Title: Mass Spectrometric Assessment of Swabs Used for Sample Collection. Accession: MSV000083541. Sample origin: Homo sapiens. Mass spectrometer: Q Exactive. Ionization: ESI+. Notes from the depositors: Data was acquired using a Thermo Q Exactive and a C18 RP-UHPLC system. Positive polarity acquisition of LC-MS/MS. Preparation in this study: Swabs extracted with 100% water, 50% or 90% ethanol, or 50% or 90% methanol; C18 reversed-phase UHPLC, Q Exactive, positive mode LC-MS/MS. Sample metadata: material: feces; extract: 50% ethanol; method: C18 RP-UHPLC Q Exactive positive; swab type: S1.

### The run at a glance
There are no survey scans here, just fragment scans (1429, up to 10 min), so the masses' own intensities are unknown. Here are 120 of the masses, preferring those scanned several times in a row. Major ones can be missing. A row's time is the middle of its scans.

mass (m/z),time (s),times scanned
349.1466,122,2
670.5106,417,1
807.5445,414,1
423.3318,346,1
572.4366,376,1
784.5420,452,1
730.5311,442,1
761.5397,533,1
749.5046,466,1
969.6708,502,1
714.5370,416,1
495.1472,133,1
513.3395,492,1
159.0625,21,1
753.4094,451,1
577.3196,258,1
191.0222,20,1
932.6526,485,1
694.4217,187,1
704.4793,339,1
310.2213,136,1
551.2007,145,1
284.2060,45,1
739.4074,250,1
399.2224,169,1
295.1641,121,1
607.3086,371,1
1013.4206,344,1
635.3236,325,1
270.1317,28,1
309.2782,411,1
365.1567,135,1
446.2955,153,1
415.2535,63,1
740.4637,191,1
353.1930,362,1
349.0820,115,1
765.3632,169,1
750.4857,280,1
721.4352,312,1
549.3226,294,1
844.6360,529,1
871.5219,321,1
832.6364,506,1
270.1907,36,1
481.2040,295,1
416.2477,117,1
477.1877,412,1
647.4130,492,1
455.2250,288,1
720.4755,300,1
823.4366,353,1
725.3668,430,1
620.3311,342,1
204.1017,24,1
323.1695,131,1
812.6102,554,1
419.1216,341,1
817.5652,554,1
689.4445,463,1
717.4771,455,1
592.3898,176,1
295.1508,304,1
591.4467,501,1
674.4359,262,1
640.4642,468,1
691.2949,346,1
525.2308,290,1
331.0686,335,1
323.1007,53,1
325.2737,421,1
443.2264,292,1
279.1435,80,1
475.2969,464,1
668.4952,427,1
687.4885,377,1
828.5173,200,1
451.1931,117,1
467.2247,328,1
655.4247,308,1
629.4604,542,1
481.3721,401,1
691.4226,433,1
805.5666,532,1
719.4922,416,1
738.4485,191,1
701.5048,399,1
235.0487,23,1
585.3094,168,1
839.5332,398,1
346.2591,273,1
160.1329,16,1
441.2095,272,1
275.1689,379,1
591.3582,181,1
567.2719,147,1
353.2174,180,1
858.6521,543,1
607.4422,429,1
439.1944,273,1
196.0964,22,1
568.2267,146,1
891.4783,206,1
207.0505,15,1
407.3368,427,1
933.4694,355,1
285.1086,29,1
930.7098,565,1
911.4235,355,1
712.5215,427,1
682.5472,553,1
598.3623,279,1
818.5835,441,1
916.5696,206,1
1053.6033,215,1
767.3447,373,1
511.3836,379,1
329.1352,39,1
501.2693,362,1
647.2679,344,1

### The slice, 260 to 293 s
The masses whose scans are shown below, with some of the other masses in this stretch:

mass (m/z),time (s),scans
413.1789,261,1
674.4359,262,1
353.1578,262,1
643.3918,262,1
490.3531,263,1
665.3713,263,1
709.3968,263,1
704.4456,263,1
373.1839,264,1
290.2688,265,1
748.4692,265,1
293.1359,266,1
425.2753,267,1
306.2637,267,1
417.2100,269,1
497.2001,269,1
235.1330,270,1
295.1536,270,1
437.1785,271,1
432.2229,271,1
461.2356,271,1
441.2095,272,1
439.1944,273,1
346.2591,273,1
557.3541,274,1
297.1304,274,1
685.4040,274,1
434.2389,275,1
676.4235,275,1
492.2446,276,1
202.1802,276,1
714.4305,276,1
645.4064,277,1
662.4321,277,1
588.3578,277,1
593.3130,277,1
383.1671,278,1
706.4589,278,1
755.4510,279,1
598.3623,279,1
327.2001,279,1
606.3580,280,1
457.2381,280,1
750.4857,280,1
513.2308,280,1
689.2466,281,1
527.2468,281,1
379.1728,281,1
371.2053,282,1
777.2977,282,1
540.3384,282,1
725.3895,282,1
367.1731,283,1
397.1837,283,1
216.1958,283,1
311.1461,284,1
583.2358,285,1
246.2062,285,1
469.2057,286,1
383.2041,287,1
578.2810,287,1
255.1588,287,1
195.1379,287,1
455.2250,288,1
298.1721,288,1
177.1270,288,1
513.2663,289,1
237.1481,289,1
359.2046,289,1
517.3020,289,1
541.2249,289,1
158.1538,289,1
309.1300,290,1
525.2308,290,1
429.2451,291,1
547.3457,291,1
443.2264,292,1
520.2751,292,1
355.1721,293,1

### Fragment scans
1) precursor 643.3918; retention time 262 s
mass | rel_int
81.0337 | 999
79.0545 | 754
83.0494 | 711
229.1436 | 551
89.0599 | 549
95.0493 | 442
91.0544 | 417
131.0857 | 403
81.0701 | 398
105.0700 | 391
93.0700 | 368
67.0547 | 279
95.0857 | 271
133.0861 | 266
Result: By mass alone: 95.0493 C6H7O+, 89.0599 C4H9O2+, 83.0494 C5H7O+, 81.0337 C5H5O+, 79.0545 C6H7+. No confident formula. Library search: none.

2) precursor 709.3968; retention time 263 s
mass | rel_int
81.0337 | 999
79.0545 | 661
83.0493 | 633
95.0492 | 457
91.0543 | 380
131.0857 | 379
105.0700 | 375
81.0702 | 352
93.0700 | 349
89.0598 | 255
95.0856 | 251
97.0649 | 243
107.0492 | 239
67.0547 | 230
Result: Ion C32H62NaO15+, likely [M+Na]+ of C32H62O15; structure open.
Possible structures for C32H62O15 [M+Na]+ (probability): CCCCCCCC(=O)OCCOCCOCCOCCOCCOCCOCCOCCOCCOCCOCCOCC(=O)O: 10%; CCCCC(CC)C(=O)OCCOCCOCCOCCOCCOCCOCCOCCOCCOCCOCCOCC(=O)O: 10%; none of these: 80%

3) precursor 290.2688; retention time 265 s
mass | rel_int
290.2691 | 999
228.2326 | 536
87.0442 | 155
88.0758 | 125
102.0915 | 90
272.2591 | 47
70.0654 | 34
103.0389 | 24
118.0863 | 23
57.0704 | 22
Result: Ion formula C16H36NO3+; adduct and structure open.

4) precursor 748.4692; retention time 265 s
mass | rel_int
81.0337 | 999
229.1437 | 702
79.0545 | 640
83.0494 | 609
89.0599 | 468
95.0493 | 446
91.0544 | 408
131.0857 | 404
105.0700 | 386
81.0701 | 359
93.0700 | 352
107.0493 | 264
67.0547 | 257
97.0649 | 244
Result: By mass alone: 95.0493 C6H7O+, 89.0599 C4H9O2+, 83.0494 C5H7O+, 81.0337 C5H5O+, 79.0545 C6H7+. Formula candidates: C34H70NO16+ 0.38. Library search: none.

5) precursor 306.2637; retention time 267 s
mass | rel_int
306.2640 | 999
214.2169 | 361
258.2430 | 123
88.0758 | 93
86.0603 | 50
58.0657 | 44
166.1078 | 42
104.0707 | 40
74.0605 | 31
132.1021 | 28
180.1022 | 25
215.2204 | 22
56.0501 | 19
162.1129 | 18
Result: Tentative composition C16H36NO4+.

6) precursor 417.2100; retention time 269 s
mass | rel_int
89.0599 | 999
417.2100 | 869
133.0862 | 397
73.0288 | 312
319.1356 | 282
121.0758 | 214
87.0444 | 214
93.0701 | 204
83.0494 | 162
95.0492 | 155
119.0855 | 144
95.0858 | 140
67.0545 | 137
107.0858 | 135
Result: Ion C18H34NaO9+, likely [M+Na]+ of C18H34O9; structure open.
Possible structures for C18H34O9 [M+Na]+ (probability): CCCCCC(=O)OCCOCCOCCOCCOCCOCC(=O)O: 10%; none of these: 90%

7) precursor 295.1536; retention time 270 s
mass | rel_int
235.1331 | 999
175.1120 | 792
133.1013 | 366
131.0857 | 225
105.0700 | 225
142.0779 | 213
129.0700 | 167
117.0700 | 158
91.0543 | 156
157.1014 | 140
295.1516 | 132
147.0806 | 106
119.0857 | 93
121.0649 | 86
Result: Ion C16H23O5+, likely [M+H]+ of C16H22O5; structure open.

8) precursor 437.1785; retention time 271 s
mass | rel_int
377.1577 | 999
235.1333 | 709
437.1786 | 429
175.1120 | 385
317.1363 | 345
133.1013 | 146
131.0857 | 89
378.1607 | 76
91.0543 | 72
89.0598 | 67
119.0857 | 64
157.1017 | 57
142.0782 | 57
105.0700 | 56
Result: Ion C20H30NaO9+, likely [M+Na]+ of C20H30O9; structure open.
Possible structures for C20H30O9 [M+Na]+ (probability): C=C(CCOC(C)=O)CC1CC(OC(C)=O)C(OC(C)=O)C(CCOC(C)=O)O1: 11%; CC(=O)OC(C)CC(CC(CC1CC2CC(CC(=O)O2)O1)OC(C)=O)OC(C)=O (in silico): 9%; CC(=O)OC(C)CC(CC(CC1CC(OC(C)=O)C=CO1)OC(C)=O)OC(C)=O (in silico): 5%; C=CC(CC(COC(C)=O)OC(C)=O)OC(C=C)CC(COC(C)=O)OC(C)=O: 4%; none of these: 71%

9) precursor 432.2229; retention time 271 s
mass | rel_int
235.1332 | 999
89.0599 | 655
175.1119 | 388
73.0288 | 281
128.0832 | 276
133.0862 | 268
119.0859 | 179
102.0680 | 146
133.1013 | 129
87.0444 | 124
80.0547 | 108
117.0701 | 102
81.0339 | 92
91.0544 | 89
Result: Comes out with scan 8, and together they fit one molecule, C20H30O9, as [M+Na]+ there and [M+NH4]+ here. That would make the ion C20H34NO9+.

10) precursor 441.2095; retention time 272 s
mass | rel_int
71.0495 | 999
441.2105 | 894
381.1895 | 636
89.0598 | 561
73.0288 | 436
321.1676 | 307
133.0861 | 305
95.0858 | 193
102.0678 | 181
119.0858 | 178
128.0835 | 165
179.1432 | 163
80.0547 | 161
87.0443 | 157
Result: Ion C20H34NaO9+, likely [M+Na]+ of C20H34O9; structure open.

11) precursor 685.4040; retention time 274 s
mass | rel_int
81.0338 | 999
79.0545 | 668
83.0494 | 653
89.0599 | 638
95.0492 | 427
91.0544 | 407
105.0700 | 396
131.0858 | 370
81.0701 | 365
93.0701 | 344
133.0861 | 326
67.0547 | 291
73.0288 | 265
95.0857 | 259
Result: By mass alone: 95.0492 C6H7O+, 89.0599 C4H9O2+, 83.0494 C5H7O+, 81.0338 C5H5O+, 79.0545 C6H7+. No confident formula. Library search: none.

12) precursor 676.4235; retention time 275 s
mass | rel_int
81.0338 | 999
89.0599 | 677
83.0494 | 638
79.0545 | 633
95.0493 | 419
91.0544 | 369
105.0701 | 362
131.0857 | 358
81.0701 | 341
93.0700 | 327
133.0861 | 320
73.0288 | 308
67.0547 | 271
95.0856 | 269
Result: By mass alone: 95.0493 C6H7O+, 89.0599 C4H9O2+, 83.0494 C5H7O+, 81.0338 C5H5O+, 79.0545 C6H7+. Formula candidates: C34H62NO12+ 0.16. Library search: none.

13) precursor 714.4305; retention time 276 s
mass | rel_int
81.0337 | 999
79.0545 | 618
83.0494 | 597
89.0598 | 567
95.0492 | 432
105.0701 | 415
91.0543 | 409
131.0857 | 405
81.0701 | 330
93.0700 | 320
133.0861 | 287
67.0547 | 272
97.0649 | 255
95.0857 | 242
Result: By mass alone: 95.0492 C6H7O+, 89.0598 C4H9O2+, 83.0494 C5H7O+, 81.0337 C5H5O+, 79.0545 C6H7+. No confident formula. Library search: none.

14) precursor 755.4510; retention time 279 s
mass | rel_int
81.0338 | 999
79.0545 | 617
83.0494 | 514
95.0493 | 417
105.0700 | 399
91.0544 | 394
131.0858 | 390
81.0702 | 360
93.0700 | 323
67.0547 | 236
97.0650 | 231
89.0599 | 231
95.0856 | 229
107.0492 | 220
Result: By mass alone: 105.0700 C8H9+, 95.0493 C6H7O+, 83.0494 C5H7O+, 81.0338 C5H5O+, 79.0545 C6H7+. No confident formula. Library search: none.

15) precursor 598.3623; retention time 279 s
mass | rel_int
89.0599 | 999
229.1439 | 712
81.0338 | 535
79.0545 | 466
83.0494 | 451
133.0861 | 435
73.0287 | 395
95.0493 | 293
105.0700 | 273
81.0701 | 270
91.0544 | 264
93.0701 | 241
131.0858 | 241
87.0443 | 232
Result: By mass alone: 89.0599 C4H9O2+, 83.0494 C5H7O+, 81.0338 C5H5O+, 79.0545 C6H7+, 73.0287 C3H5O2+. No confident formula. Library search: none.

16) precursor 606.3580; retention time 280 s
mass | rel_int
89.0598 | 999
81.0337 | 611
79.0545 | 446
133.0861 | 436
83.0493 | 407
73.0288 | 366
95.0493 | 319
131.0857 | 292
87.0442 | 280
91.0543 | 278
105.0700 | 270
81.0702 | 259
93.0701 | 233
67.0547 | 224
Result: By mass alone: 89.0598 C4H9O2+, 83.0493 C5H7O+, 81.0337 C5H5O+, 79.0545 C6H7+, 73.0288 C3H5O2+. No confident formula. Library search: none.

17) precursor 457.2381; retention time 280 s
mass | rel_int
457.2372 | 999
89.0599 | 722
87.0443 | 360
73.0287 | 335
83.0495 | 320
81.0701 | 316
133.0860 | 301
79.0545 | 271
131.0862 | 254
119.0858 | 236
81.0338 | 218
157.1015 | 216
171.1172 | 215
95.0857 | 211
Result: By mass alone: 89.0599 C4H9O2+, 87.0443 C4H7O2+, 83.0495 C5H7O+, 81.0701 C6H9+, 73.0287 C3H5O2+. Formula candidates: C18H37N2O11+ 0.12. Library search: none.

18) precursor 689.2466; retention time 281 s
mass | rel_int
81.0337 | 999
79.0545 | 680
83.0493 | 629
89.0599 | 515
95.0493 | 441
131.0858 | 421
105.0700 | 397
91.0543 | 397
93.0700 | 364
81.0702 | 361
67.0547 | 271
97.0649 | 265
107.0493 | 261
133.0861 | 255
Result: By mass alone: 95.0493 C6H7O+, 89.0599 C4H9O2+, 83.0493 C5H7O+, 81.0337 C5H5O+, 79.0545 C6H7+. Formula candidates: C27H45O20+ 0.41; C31H45O15S+ 0.18. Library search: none.

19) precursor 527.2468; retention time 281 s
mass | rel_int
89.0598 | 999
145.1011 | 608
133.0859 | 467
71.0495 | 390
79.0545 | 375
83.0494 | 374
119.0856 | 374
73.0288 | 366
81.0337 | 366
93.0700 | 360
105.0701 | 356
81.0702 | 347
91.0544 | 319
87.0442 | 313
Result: By mass alone: 145.1011 C11H13+, 89.0598 C4H9O2+, 83.0494 C5H7O+, 79.0545 C6H7+, 71.0495 C4H7O+. Formula candidates: C24H40NaO11+ 0.19. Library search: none.

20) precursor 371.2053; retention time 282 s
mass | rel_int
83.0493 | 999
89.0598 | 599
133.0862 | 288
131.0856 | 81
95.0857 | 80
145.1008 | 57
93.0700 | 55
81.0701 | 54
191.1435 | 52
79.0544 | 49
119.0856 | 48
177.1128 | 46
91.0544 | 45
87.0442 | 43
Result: By mass alone: 145.1008 C11H13+, 131.0856 C10H11+, 95.0857 C7H11+, 89.0598 C4H9O2+, 83.0493 C5H7O+. Formula candidates: C19H31O7+ 0.63. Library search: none.

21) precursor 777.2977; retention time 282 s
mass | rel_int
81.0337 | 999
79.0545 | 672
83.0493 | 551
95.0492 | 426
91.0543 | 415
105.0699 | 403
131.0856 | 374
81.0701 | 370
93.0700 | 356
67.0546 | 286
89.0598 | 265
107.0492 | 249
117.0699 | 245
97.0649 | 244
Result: By mass alone: 95.0492 C6H7O+, 91.0543 C7H7+, 83.0493 C5H7O+, 81.0337 C5H5O+, 79.0545 C6H7+. No confident formula. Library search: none.

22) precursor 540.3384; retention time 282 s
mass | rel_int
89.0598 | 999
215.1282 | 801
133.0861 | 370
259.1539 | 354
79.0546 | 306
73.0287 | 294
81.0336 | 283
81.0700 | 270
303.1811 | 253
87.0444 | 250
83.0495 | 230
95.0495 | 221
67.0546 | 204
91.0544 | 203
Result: Ion C25H50NO11+, likely [M+NH4]+ of C25H46O11; structure open. A better scan would help confirm this.

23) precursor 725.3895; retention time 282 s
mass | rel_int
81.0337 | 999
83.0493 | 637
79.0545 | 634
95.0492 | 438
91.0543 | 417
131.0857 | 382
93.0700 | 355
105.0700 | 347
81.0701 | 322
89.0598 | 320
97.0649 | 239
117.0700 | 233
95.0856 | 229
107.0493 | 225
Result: By mass alone: 95.0492 C6H7O+, 91.0543 C7H7+, 83.0493 C5H7O+, 81.0337 C5H5O+, 79.0545 C6H7+. Formula candidates: C41H57O11+ 0.75. The first would be C41H56O11 as [M+H]+. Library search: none.

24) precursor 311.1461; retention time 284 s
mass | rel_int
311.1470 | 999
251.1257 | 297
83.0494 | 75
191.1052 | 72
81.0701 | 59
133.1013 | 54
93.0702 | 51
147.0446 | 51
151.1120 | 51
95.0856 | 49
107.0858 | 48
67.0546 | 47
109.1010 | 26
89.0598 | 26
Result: Losses from the precursor: C2H4O2 to 251.1257. Tentative composition C14H24NaO6+.

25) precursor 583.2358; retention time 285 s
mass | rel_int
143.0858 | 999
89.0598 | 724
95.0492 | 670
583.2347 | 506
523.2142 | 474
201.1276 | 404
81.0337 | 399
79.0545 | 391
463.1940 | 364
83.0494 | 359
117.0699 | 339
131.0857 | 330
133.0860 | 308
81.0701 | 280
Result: Losses from the precursor: C2H4O2 to 523.2142. Tentative composition C26H40NaO13+.

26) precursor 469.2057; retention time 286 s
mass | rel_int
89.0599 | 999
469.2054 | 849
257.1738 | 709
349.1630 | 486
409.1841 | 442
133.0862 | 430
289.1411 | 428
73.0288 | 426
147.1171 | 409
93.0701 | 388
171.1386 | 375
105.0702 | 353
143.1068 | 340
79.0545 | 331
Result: Losses from the precursor: C2H4O2 to 409.1841. Tentative composition C21H34NaO10+.

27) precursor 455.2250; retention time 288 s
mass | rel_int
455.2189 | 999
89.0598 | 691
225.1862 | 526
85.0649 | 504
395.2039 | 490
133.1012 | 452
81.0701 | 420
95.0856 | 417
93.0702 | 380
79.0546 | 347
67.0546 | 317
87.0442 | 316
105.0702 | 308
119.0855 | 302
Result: Losses from the precursor: C2H4O2 to 395.2039. By mass alone: 95.0856 C7H11+, 93.0702 C7H9+, 89.0598 C4H9O2+, 85.0649 C5H9O+, 81.0701 C6H9+. No confident formula. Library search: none.

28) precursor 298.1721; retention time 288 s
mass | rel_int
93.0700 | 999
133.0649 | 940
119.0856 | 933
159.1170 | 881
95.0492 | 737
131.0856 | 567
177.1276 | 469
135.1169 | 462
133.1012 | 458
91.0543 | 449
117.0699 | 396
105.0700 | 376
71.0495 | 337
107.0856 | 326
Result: By mass alone: 95.0492 C6H7O+, 93.0700 C7H9+, 91.0543 C7H7+, 71.0495 C4H7O+. No confident formula. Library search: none.

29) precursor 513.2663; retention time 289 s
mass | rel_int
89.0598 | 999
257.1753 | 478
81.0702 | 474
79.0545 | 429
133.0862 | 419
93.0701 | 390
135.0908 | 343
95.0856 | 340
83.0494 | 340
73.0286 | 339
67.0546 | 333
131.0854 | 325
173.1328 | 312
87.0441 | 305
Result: Tentative composition C25H38N4NaO6+. This spectrum alone may not be enough to confirm it.

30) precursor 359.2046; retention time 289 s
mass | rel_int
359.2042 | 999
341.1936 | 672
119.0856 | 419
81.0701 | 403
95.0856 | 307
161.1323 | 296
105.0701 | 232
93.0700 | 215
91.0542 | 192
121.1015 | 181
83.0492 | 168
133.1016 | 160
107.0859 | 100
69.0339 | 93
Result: Losses from the precursor: H2O to 341.1936. By mass alone: 161.1323 C12H17+, 119.0856 C9H11+, 105.0701 C8H9+, 95.0856 C7H11+, 81.0701 C6H9+. Formula candidates: C16H32NaO7+ 0.42; C22H31O2S+ 0.28. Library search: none.

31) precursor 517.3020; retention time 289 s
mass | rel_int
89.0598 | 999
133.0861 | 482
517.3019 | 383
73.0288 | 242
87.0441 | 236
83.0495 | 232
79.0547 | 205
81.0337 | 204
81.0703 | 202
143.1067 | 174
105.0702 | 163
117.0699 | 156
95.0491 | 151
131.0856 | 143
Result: By mass alone: 89.0598 C4H9O2+, 87.0441 C4H7O2+, 83.0495 C5H7O+, 79.0547 C6H7+, 73.0288 C3H5O2+. Formula candidates: C26H45O10+ 0.26. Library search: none.

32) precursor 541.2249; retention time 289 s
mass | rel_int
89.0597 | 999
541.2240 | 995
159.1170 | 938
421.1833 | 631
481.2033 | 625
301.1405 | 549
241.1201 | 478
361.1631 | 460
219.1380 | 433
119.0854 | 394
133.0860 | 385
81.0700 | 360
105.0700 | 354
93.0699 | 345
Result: Losses from the precursor: C2H4O2 to 481.2033, C6H12O6 to 361.1631. Tentative composition C24H38NaO12+.

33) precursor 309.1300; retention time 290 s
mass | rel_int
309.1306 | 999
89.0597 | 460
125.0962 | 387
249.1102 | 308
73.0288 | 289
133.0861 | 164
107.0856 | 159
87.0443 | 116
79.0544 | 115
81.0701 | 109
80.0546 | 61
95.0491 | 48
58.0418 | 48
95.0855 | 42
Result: Losses from the precursor: C2H4O2 to 249.1102. Tentative composition C14H22NaO6+.
Possible structures for C14H22O6 [M+Na]+ (probability): CC(=O)OCC=CC(C)(COC(C)=O)C(C)OC(C)=O: 23%; none of these: 77%

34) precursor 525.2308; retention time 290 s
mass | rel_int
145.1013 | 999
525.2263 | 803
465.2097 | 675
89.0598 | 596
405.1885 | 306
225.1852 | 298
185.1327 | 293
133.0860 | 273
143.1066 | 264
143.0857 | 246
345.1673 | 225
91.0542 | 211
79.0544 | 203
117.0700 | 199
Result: Losses from the precursor: C2H4O2 to 465.2097, C6H12O6 to 345.1673. By mass alone: 145.1013 C11H13+, 143.1066 C8H15O2+, 143.0857 C11H11+, 91.0542 C7H7+, 89.0598 C4H9O2+. Formula candidates: C24H38NaO11+ 0.31; C21H37N2O13+ 0.11. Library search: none.

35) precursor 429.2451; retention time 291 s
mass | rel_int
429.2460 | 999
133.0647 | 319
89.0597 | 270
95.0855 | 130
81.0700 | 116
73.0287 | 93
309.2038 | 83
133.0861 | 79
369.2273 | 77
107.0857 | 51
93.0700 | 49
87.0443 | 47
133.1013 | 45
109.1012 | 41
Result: By mass alone: 107.0857 C8H11+, 95.0855 C7H11+, 89.0597 C4H9O2+, 81.0700 C6H9+, 73.0287 C3H5O2+. No confident formula. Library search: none.

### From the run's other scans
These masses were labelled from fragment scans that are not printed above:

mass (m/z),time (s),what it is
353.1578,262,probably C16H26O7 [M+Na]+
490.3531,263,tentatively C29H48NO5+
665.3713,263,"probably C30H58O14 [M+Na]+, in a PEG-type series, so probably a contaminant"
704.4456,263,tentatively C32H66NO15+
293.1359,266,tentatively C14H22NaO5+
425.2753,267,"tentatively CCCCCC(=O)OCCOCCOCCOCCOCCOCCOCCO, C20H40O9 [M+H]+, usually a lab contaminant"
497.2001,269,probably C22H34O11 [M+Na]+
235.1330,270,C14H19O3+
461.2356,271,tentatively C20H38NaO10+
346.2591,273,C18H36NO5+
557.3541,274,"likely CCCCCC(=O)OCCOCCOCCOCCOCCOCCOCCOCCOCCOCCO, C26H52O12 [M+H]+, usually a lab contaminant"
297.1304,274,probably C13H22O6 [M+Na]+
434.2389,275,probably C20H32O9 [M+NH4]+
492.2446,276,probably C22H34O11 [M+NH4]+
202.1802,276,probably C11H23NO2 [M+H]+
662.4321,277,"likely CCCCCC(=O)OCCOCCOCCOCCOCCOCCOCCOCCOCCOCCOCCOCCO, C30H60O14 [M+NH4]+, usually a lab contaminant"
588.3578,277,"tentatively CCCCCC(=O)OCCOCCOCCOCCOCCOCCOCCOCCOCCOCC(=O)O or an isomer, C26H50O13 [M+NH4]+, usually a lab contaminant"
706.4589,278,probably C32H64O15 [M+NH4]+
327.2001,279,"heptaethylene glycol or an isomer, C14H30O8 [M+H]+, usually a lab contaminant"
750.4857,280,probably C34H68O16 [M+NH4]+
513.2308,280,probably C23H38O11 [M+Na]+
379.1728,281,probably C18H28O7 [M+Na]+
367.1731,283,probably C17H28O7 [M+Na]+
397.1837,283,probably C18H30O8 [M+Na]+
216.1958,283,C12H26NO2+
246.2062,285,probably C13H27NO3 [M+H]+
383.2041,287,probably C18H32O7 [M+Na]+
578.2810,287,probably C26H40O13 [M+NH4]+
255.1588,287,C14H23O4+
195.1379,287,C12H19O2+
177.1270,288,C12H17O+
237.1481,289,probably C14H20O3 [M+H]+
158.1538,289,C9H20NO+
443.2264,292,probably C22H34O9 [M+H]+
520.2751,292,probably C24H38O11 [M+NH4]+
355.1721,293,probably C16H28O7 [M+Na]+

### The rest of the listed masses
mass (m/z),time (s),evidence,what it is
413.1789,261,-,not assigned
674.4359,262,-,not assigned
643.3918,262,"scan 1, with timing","probably [M+H]+ of the molecule that gives 665.3713 (C30H58O14), in a PEG-type series, so probably a contaminant"
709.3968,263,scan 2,"probably C32H62O15 [M+Na]+, in a PEG-type series, so probably a contaminant"
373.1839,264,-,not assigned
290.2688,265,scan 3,C16H36NO3+
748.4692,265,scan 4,not assigned
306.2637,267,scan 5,tentatively C16H36NO4+
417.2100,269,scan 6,probably C18H34O9 [M+Na]+
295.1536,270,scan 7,probably C16H22O5 [M+H]+
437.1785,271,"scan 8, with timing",probably [M+Na]+ of the molecule that gives 432.2229 (C20H30O9)
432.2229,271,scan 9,probably C20H30O9 [M+NH4]+
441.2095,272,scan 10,probably C20H34O9 [M+Na]+
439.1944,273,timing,probably [M+Na]+ of the molecule that gives 434.2389 (C20H32O9)
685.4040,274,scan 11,not assigned
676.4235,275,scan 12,not assigned
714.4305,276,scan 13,not assigned
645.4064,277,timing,"probably [M+H]+ of the molecule that gives 662.4321 (C30H60O14), usually a lab contaminant"
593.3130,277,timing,"probably [M+Na]+ of the molecule that gives 588.3578 (C26H50O13), usually a lab contaminant"
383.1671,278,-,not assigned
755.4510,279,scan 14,not assigned
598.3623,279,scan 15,not assigned
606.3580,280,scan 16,not assigned
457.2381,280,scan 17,not assigned
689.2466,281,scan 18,not assigned
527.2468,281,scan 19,not assigned
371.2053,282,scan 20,not assigned
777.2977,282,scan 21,not assigned
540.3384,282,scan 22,probably C25H46O11 [M+NH4]+
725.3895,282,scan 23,not assigned
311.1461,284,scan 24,tentatively C14H24NaO6+
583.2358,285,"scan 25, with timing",probably [M+Na]+ of the molecule that gives 578.2810 (C26H40O13)
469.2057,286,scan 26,tentatively C21H34NaO10+
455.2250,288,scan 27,not assigned
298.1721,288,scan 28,not assigned
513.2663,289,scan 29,tentatively C25H38N4NaO6+
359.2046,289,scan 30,not assigned
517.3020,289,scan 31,not assigned
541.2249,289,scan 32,tentatively C24H38NaO12+
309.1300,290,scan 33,tentatively C14H22NaO6+
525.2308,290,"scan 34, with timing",probably [M+Na]+ of the molecule that gives 520.2751 (C24H38O11)
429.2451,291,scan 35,not assigned
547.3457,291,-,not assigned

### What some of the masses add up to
- At 263 s, 2 masses probably come from one molecule, C30H58O14, in a PEG-type series, so probably a contaminant: 665.3713 [M+Na]+ and 643.3918 [M+H]+.
- At 271 s, 2 masses probably come from one molecule, C20H30O9: 432.2229 [M+NH4]+ and 437.1785 [M+Na]+.
- At 275 s, 2 masses probably come from one molecule, C20H32O9: 434.2389 [M+NH4]+ and 439.1944 [M+Na]+.
- At 277 s, 2 masses probably come from one molecule, likely CCCCCC(=O)OCCOCCOCCOCCOCCOCCOCCOCCOCCOCCOCCOCCO (C30H60O14), usually a lab contaminant: 662.4321 [M+NH4]+ and 645.4064 [M+H]+.
- At 277 s, 2 masses probably come from one molecule, tentatively CCCCCC(=O)OCCOCCOCCOCCOCCOCCOCCOCCOCCOCC(=O)O or an isomer (C26H50O13), usually a lab contaminant: 588.3578 [M+NH4]+ and 593.3130 [M+Na]+.
- At 287 s, 2 masses probably come from one molecule, C26H40O13: 578.2810 [M+NH4]+ and 583.2358 [M+Na]+.
- At 292 s, 2 masses probably come from one molecule, C24H38O11: 520.2751 [M+NH4]+ and 525.2308 [M+Na]+.